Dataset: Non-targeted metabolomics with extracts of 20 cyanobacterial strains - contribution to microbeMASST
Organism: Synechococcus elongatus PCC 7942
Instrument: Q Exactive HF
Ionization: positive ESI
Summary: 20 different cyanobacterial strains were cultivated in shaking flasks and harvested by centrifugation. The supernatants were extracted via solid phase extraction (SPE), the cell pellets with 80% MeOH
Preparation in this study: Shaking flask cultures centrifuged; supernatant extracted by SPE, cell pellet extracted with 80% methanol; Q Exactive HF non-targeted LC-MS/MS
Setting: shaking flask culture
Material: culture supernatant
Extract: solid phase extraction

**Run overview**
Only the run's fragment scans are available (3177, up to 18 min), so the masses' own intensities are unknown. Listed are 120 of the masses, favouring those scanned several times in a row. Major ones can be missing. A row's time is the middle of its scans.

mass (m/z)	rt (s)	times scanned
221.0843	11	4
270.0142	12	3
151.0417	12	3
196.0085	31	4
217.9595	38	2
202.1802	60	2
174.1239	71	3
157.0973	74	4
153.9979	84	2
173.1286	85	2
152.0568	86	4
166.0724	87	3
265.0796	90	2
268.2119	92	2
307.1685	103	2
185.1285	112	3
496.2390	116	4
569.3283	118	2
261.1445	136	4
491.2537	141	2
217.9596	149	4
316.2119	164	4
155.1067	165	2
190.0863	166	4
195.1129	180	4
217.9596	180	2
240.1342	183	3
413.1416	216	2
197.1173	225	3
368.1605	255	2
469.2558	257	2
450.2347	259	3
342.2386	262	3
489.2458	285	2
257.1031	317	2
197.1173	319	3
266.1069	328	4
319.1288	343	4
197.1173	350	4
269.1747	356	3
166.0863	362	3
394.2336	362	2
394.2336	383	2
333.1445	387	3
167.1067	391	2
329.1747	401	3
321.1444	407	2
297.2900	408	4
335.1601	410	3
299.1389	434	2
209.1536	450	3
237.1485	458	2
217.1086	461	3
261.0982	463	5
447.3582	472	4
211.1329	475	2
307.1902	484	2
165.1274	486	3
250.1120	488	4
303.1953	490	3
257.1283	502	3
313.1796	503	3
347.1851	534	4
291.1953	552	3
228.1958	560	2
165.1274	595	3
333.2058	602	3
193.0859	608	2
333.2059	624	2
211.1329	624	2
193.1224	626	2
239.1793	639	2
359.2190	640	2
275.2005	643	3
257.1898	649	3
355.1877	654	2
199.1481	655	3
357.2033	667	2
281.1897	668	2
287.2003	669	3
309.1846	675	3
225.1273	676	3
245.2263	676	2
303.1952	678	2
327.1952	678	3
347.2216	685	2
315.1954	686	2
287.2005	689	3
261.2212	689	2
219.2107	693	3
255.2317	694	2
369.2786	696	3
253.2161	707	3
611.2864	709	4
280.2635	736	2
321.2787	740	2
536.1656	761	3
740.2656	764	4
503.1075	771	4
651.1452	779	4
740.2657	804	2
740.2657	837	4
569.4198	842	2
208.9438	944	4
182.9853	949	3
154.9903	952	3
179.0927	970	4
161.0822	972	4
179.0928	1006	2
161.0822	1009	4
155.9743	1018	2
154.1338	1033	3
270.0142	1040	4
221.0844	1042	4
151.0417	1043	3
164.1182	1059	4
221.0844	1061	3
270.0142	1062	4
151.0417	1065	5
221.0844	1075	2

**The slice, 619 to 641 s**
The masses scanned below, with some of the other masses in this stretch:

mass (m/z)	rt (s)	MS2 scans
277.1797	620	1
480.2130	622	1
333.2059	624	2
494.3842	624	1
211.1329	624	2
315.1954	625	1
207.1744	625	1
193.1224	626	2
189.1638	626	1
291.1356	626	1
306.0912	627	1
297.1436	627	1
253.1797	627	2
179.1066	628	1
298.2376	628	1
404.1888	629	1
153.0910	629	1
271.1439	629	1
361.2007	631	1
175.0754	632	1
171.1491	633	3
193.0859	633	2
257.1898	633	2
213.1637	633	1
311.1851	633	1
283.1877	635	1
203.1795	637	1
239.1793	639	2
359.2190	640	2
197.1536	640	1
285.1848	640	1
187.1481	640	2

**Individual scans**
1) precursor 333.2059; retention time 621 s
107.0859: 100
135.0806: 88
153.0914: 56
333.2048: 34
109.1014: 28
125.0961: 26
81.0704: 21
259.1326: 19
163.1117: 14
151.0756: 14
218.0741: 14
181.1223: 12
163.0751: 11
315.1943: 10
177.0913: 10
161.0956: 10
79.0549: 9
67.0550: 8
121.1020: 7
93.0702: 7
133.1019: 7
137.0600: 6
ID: Likely formula C20H28O4 ([M+H]+, ion C20H29O4+). Estimated probability 0.77.

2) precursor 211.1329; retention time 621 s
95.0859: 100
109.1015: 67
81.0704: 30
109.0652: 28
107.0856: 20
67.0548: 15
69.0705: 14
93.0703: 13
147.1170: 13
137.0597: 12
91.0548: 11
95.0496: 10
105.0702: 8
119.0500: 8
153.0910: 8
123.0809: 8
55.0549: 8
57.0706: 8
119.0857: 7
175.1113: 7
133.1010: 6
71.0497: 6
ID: Ion formula C12H19O3+; adduct and structure open. Estimated probability 1.00.

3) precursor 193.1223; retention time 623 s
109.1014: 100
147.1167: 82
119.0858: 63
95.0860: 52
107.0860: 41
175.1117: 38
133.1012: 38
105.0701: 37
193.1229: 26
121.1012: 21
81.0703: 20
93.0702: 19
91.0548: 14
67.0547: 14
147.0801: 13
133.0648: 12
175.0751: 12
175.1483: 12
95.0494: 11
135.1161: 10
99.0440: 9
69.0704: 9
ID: Ion formula C12H17O2+; adduct and structure open. Estimated probability 0.98.

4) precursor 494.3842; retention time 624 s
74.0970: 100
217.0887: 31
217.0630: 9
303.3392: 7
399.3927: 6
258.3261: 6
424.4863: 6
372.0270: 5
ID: Low-mass fragments fit 74.0970 C4H12N+. Ranked ion formulas (unconfirmed): C29H52NO5+, score 0.57. The first would be C29H51NO5 as [M+H]+.

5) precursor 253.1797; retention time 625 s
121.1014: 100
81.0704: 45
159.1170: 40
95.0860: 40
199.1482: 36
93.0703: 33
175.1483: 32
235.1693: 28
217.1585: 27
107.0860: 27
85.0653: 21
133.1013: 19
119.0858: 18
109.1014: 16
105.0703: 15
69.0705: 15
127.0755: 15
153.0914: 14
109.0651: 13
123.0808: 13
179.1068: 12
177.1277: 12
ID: Likely formula C15H24O3 ([M+H]+, ion C15H25O3+). Estimated probability 0.93.
Ranked candidates for C15H24O3 [M+H]+:
- tricinonoic acid, C=C(C=CC(CCC(C)=O)C(C)C)CCC(=O)O (0.15)
- 7-methylidene-10-oxo-4-propan-2-ylundec-5-enoic acid, C=C(C=CC(CCC(=O)O)C(C)C)CCC(C)=O (0.08)
- something else (0.77)

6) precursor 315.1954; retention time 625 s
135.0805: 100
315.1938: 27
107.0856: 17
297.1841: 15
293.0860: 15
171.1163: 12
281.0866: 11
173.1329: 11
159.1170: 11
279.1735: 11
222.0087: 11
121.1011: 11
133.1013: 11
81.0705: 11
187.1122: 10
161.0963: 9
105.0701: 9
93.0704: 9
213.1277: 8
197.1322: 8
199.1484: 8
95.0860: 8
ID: Appears at about the same time as scan 1, and together they fit one molecule, C20H28O4, as [M+H]+ there and [M+H-H2O]+ here. That would make the ion C20H27O3+.

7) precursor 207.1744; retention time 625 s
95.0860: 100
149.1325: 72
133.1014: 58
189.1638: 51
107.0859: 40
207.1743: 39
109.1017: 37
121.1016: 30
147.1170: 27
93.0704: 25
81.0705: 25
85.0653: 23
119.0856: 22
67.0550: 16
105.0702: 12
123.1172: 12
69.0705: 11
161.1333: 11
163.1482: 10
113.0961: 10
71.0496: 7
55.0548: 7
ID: Ion formula C14H23O+; adduct and structure open. Estimated probability 1.00.
Ranked candidates for C14H22O [M+H]+:
- alpha-Irone, CC(=O)C=CC1C(C)=CCC(C)C1(C)C (0.10)
- something else (0.90)

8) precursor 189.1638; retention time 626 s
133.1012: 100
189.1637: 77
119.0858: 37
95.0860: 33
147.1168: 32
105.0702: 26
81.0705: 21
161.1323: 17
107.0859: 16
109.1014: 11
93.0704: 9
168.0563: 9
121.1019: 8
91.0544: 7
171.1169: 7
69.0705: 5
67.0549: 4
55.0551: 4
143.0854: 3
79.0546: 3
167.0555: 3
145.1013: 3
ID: Fragments: 147.1168 C11H15+, 133.1012 C10H13+, 119.0858 C9H11+, 95.0860 C7H11+. Ion formula C14H21+; adduct and structure open. Estimated probability 1.00.

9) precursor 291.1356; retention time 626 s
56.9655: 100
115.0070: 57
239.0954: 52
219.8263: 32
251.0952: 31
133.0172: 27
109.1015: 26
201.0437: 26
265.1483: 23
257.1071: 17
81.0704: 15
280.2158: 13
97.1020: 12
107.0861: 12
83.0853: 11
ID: Elutes with scan 5, and the two masses fit one molecule, C15H24O3, as [M+H]+ there and [M+K]+ here. From this scan alone: Low-mass fragments fit 109.1015 C8H13+, 107.0861 C8H11+, 83.0853 C6H11+, 81.0704 C6H9+.

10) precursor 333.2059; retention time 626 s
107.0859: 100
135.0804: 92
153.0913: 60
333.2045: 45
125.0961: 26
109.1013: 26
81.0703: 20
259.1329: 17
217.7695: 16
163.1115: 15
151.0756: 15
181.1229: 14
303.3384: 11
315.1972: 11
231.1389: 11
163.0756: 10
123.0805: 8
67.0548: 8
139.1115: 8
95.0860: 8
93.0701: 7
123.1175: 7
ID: Likely formula C20H28O4 ([M+H]+, ion C20H29O4+). Estimated probability 0.77.

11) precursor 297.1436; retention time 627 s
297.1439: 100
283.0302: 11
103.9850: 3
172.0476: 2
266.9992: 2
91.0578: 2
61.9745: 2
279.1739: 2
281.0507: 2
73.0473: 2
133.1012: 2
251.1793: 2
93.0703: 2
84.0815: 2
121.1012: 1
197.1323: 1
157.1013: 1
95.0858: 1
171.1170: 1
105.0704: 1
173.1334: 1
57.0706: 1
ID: Comes out with scan 5, and together they fit one molecule, C15H24O3, as [M+H]+ there and [M+2Na-H]+ here. From this scan alone: Low-mass fragments fit 157.1013 C12H13+, 133.1012 C10H13+, 121.1012 C9H13+, 95.0858 C7H11+, 93.0703 C7H9+.

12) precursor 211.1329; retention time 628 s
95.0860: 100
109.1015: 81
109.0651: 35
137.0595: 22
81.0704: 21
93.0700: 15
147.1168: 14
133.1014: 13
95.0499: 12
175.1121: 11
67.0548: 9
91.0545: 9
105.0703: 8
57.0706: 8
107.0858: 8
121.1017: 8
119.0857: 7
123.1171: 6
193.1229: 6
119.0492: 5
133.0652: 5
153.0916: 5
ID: Ion formula C12H19O3+; adduct and structure open. Estimated probability 1.00.

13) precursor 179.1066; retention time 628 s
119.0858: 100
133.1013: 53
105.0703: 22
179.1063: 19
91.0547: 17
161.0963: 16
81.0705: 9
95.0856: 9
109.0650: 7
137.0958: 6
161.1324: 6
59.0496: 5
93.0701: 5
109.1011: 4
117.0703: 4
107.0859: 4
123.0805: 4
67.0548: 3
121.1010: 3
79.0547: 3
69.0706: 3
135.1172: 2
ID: Fragment formulas: 133.1013 C10H13+, 119.0858 C9H11+, 105.0703 C8H9+. Ion formula C11H15O2+; adduct and structure open. Estimated probability 1.00.

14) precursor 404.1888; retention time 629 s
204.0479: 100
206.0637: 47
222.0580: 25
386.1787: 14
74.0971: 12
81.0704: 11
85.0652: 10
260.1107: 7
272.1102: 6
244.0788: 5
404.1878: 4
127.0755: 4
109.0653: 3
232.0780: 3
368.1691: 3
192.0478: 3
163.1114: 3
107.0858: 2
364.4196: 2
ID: Precursor loses H2O to 386.1787. Ion formula probably C22H30NO4S+. Estimated probability 0.63.

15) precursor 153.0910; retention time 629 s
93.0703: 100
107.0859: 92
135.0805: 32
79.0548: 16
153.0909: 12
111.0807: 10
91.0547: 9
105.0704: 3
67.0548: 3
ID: Assigned ions: 107.0859 C8H11+, 93.0703 C7H9+. Ion formula C9H13O2+; adduct and structure open. Estimated probability 1.00.

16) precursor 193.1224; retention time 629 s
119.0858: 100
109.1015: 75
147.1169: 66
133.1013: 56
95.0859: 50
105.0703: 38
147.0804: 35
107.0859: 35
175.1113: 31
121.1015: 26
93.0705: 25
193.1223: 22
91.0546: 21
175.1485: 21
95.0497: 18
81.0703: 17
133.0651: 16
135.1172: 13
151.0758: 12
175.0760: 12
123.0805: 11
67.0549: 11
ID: Fragment formulas: 119.0858 C9H11+, 109.1015 C8H13+. Ion formula C12H17O2+; adduct and structure open. Estimated probability 1.00.

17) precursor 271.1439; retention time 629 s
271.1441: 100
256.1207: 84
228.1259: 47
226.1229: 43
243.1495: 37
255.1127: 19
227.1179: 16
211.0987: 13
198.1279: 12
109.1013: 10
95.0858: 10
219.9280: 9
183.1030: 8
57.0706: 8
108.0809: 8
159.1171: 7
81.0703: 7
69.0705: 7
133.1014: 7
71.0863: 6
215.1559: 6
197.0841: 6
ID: Likely formula C16H18N2O2 ([M+H]+, ion C16H19N2O2+). Estimated probability 0.93.

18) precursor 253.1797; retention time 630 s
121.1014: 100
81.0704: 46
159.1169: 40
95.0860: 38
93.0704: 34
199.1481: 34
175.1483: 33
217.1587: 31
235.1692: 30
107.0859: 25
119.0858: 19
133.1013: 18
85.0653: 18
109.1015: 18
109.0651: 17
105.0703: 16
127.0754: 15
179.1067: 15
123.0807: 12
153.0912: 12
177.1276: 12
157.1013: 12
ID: Likely formula C15H24O3 ([M+H]+, ion C15H25O3+). Estimated probability 0.94.
Ranked candidates for C15H24O3 [M+H]+:
- tricinonoic acid, C=C(C=CC(CCC(C)=O)C(C)C)CCC(=O)O (0.15)
- 7-methylidene-10-oxo-4-propan-2-ylundec-5-enoic acid, C=C(C=CC(CCC(=O)O)C(C)C)CCC(C)=O (0.08)
- something else (0.77)

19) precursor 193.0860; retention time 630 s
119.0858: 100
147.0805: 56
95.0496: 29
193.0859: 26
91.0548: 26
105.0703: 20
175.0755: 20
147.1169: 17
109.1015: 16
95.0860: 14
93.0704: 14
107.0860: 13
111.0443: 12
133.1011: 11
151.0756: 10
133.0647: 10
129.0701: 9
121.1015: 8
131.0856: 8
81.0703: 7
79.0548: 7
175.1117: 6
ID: Ion formula C11H13O3+; adduct and structure open. Estimated probability 1.00.

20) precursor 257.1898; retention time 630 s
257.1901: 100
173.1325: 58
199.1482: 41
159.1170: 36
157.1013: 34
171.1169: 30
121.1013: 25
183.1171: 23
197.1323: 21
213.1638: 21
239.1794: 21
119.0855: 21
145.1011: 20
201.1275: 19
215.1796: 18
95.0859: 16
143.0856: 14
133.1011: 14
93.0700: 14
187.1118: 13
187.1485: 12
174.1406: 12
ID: Ion formula C18H25O+; adduct and structure open. Estimated probability 1.00. Class: Prenol lipids.

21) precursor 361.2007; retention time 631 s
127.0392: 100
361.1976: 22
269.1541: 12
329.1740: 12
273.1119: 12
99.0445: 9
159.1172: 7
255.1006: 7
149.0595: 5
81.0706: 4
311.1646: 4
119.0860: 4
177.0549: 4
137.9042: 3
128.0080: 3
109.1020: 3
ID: Assigned ions: 273.1119 C16H17O4+, 269.1541 C18H21O2+, 127.0392 C6H7O3+, 99.0445 C5H7O2+. Ion formula C21H29O5+; adduct and structure open. Estimated probability 0.98.

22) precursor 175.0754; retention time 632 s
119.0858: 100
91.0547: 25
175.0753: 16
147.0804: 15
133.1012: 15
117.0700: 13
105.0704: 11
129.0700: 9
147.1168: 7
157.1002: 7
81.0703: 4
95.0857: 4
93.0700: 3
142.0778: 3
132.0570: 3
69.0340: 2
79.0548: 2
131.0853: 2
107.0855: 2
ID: Ion formula C11H11O2+; adduct and structure open. Estimated probability 1.00.

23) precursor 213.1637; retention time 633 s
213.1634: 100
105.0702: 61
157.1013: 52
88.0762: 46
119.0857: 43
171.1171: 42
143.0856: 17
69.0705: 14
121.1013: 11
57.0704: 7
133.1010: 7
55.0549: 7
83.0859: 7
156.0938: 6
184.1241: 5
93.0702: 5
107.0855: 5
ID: Fragments: 171.1171 C13H15+, 157.1013 C12H13+, 119.0857 C9H11+, 105.0702 C8H9+. Ion formula C16H21+; adduct and structure open. Estimated probability 1.00.

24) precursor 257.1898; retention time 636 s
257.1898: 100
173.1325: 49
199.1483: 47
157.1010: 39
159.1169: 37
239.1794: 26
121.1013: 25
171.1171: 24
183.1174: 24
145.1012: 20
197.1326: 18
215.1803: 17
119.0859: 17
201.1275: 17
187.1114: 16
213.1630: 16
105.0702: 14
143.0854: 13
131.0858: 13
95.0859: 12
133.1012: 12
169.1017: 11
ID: Ion formula C18H25O+; adduct and structure open. Estimated probability 1.00.

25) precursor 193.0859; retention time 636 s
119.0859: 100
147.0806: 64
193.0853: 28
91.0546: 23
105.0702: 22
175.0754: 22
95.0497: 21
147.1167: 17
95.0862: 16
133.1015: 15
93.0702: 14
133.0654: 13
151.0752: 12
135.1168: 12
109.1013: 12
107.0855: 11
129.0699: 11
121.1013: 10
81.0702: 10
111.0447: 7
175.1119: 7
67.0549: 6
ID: Assigned ions: 147.0806 C10H11O+, 119.0859 C9H11+. Ion formula C11H13O3+; adduct and structure open. Estimated probability 1.00.

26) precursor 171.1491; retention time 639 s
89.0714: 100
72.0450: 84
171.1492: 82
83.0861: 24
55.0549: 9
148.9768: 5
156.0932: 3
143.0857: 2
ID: Likely formula C9H18N2O ([M+H]+, ion C9H19N2O+). Estimated probability 0.90.
Ranked candidates for C9H18N2O [M+H]+:
- 3-Cyclohexyl-1,1-dimethylurea, CN(C)C(=O)NC1CCCCC1 (0.28)
- something else (0.72)

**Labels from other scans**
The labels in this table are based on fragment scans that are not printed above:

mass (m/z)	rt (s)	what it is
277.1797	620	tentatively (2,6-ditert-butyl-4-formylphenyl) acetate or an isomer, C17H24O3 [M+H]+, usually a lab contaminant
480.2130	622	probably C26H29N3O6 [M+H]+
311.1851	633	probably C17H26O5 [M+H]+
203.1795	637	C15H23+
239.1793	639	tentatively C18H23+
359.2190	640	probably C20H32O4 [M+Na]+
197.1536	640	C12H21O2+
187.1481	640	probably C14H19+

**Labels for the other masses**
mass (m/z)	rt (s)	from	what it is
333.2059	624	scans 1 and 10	probably C20H28O4 [M+H]+
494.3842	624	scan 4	no label
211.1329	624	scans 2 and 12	C12H19O3+
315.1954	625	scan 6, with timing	probably [M+H-H2O]+ of the molecule that gives 333.2059 (C20H28O4)
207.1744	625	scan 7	C14H23O+
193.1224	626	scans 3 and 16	C12H17O2+
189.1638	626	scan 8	C14H21+
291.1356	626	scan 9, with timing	probably [M+K]+ of the molecule that gives 253.1797 (C15H24O3)
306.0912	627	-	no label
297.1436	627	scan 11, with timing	probably [M+2Na-H]+ of the molecule that gives 253.1797 (C15H24O3)
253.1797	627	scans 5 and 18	probably C15H24O3 [M+H]+
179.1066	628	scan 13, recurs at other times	C11H15O2+ (perhaps background, or a peak's tail)
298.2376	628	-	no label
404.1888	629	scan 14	tentatively C22H30NO4S+
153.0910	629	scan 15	C9H13O2+
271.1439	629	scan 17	probably C16H18N2O2 [M+H]+
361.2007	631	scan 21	C21H29O5+
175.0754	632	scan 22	C11H11O2+
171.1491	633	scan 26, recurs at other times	probably C9H18N2O [M+H]+ (perhaps background, or a peak's tail)
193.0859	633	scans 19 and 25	C11H13O3+
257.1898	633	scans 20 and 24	C18H25O+
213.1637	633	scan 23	C16H21+
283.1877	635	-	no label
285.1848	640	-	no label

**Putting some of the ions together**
- At 624 s, 2 masses probably come from one molecule, C20H28O4: 333.2059 [M+H]+ and 315.1954 [M+H-H2O]+.
- At 627 s, 3 masses probably come from one molecule, C15H24O3: 253.1797 [M+H]+, 291.1356 [M+K]+ and 297.1436 [M+2Na-H]+.